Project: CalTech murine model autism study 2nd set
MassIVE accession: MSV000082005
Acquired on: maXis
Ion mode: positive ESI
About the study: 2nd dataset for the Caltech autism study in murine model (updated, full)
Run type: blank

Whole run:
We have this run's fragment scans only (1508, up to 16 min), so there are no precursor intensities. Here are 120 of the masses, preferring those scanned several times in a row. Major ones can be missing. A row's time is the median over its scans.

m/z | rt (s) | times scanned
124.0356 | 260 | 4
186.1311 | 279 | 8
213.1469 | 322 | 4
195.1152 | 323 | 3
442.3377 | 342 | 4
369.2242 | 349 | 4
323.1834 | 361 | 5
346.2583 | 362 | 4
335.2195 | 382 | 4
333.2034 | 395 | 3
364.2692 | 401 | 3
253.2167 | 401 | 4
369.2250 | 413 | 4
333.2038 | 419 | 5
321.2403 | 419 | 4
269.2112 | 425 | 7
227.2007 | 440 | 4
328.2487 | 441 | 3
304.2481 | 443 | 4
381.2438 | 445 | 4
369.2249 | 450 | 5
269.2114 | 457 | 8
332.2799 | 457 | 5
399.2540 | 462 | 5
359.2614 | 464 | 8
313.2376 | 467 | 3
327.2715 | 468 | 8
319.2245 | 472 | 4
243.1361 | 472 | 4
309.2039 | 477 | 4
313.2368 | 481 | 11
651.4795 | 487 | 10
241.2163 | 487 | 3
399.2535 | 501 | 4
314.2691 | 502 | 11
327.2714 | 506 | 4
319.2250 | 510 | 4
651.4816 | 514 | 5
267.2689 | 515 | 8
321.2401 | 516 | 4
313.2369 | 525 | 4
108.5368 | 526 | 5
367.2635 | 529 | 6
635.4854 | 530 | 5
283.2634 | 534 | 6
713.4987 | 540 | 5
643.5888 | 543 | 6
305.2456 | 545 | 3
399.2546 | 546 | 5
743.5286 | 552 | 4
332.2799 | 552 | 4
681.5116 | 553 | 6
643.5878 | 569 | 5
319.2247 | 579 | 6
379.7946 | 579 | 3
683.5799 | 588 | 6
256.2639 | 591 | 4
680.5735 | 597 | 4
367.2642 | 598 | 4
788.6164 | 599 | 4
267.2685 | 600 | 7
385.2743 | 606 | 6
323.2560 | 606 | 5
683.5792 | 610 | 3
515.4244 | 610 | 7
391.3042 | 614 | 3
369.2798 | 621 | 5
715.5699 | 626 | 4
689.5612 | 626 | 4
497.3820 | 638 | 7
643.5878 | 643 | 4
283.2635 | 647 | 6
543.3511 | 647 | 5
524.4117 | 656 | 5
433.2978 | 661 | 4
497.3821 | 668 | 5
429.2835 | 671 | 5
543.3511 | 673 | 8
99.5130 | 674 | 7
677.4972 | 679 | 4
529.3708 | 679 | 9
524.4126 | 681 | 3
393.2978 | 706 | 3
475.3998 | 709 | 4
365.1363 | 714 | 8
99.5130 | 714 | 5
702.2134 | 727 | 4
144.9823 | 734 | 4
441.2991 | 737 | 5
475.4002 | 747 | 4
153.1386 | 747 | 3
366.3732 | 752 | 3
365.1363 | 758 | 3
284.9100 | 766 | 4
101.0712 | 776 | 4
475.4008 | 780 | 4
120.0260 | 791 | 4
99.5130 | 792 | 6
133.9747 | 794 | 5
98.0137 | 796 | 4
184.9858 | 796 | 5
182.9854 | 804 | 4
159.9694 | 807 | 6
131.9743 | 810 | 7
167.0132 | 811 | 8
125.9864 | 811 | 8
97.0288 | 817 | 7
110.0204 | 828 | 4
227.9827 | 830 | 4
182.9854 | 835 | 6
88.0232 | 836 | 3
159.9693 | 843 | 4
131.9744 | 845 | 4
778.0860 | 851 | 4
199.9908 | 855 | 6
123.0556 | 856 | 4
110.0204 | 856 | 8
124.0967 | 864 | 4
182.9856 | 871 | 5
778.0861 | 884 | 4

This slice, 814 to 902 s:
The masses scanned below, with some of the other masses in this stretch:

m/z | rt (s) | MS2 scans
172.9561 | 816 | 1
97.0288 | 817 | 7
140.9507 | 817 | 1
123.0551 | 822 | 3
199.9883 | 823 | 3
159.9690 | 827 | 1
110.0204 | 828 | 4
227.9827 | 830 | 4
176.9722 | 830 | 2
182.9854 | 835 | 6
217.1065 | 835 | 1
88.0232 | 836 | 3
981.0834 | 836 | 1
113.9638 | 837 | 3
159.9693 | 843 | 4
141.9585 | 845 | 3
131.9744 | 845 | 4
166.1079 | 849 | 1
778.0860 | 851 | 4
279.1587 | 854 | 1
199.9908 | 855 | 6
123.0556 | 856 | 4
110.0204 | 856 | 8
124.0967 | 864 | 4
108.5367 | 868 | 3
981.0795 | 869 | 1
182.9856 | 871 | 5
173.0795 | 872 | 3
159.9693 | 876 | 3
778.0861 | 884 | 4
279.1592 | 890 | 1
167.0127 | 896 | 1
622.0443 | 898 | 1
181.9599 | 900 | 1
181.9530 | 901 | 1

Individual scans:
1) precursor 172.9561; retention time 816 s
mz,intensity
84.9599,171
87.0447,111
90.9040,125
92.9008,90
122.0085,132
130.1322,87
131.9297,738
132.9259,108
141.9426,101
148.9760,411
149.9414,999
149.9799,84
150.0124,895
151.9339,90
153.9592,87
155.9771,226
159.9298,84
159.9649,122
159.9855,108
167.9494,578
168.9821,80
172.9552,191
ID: Likely inorganic or metal-containing ion. A better scan would help confirm this. Estimated probability 0.75.

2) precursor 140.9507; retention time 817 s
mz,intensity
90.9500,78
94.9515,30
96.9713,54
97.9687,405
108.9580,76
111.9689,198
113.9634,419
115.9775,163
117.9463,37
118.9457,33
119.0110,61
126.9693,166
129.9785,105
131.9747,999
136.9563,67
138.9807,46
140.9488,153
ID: Likely inorganic or metal-containing ion. Estimated probability 0.80.

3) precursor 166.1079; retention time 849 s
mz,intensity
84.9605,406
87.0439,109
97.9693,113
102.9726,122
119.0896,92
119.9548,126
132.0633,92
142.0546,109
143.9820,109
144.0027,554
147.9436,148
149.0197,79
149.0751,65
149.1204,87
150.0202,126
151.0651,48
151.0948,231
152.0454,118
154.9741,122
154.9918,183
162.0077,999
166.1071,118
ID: Ion formula probably C6H16NO4+. The call may need more than this one scan. Some main peaks are unassigned, so the spectrum may be mixed.

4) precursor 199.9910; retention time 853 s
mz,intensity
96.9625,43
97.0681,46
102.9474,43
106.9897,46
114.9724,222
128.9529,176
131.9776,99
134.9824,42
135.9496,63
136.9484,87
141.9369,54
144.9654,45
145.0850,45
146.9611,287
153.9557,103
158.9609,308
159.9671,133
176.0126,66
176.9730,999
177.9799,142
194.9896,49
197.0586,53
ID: Likely inorganic or metal-containing ion. Estimated probability 0.80.

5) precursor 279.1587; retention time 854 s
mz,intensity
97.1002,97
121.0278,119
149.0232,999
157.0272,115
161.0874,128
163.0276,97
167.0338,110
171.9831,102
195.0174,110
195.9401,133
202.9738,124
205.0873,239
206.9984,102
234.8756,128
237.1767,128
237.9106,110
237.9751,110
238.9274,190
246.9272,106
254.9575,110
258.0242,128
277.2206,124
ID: Ion C16H23O4+, likely [M+H]+ of C16H22O4; structure open. Some main peaks are unassigned, so the spectrum may be mixed.

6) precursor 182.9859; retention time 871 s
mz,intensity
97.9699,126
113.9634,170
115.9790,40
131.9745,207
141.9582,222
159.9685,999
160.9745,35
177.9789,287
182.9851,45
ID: Likely inorganic or metal-containing ion. Estimated probability 0.80.

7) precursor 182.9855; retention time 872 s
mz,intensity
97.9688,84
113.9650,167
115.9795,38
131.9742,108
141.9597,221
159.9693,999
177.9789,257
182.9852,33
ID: Likely inorganic or metal-containing ion. Estimated probability 0.80.

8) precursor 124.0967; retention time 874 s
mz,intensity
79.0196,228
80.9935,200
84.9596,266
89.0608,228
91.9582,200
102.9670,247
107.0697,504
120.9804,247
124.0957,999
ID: Ion formula probably C4H14NO3+.

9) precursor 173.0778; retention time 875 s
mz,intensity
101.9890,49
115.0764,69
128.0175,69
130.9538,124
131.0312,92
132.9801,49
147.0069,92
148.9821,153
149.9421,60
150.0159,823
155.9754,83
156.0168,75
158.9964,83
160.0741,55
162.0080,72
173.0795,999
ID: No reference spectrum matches. No formula scored well. Precursor loses C3H6 to 131.0312.

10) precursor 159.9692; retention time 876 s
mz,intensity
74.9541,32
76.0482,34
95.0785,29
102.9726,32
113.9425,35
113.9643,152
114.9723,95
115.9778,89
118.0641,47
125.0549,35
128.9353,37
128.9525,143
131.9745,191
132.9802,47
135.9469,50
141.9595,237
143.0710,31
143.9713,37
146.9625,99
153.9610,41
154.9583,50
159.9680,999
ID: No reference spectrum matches. No formula scored well. Precursor loses H2O to 141.9595, CO to 131.9745, CH2O2 to 113.9643.

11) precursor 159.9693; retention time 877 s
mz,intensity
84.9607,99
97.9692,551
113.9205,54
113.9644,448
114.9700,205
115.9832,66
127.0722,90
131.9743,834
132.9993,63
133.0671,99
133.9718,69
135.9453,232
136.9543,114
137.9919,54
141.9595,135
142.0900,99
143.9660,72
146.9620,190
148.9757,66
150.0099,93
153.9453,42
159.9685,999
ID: Likely inorganic or metal-containing ion. Estimated probability 0.80.

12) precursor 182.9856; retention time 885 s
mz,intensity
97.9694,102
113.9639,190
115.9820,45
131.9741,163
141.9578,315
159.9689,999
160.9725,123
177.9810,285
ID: Likely inorganic or metal-containing ion. Estimated probability 0.80.

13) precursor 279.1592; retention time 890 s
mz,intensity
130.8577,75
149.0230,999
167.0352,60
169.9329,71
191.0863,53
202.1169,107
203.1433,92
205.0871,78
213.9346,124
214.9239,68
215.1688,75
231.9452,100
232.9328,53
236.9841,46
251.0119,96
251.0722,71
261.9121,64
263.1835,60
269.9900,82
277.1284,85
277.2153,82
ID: [M+H]+ of C16H22O4; a weak lead is Dibutyl phthalate, CCCCOC(=O)c1ccccc1C(=O)OCCCC or something close to it. Estimated probability 0.61. Likely class: Benzene and substituted derivatives.
Possible structures for C16H22O4 [M+H]+ (probability):
Dibutyl phthalate, CCCCOC(=O)c1ccccc1C(=O)OCCCC, p=11%
2-O-butan-2-yl 1-O-butyl benzene-1,2-dicarboxylate, CCCCOC(=O)c1ccccc1C(=O)OC(C)CC, p=5%
Octyl hydrogen phthalate, CCCCCCCCOC(=O)c1ccccc1C(=O)O, p=4%
other, p=80%
Peak formulas, by exact mass:
149.0230 = C8H5O3+
167.0352 = C8H7O4+
191.0863 = C15H11+
203.1433 = C14H19O+ loss of C2H4O3
205.0871 = C12H13O3+ loss of C4H10O

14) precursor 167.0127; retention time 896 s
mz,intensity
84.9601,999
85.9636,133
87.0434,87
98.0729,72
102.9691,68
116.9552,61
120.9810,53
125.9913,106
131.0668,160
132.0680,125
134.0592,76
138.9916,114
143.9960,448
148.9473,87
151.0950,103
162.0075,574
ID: Likely inorganic or metal-containing ion. Estimated probability 0.80.

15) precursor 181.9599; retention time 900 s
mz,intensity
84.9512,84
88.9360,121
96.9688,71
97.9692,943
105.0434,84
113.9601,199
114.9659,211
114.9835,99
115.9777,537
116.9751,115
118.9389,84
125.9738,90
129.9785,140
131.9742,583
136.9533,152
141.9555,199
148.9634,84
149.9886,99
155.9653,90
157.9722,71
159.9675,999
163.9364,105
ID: Likely inorganic or metal-containing ion. Estimated probability 0.80.

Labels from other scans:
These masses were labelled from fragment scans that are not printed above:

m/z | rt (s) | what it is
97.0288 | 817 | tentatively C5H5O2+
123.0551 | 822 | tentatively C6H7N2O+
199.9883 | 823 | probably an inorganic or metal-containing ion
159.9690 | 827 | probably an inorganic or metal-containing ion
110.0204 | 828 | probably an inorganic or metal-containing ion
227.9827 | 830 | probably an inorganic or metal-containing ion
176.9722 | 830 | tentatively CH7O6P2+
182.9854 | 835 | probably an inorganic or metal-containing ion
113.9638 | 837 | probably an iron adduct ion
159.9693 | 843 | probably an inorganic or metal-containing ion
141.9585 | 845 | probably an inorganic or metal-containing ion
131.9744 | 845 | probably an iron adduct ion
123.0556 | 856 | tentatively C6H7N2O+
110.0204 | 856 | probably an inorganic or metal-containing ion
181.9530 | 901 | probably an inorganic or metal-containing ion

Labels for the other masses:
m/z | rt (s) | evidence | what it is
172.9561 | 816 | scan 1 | probably an inorganic or metal-containing ion
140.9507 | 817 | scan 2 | probably an inorganic or metal-containing ion
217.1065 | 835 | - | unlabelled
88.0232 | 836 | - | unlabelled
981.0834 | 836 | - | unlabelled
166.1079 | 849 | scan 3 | tentatively C6H16NO4+ (the spectrum may be mixed)
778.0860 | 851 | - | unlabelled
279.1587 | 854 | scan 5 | probably C16H22O4 [M+H]+ (the spectrum may be mixed)
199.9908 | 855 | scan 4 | probably an inorganic or metal-containing ion
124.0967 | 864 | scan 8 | tentatively C4H14NO3+
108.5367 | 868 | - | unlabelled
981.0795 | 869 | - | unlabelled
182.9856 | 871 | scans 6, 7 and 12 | probably an inorganic or metal-containing ion
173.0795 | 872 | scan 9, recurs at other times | unlabelled (perhaps background, or a peak's tail)
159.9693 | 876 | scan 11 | probably an inorganic or metal-containing ion
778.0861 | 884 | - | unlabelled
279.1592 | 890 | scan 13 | tentatively Dibutyl phthalate or an isomer, C16H22O4 [M+H]+, usually a lab contaminant
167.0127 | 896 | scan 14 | probably an inorganic or metal-containing ion
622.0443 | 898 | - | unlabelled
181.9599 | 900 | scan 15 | probably an inorganic or metal-containing ion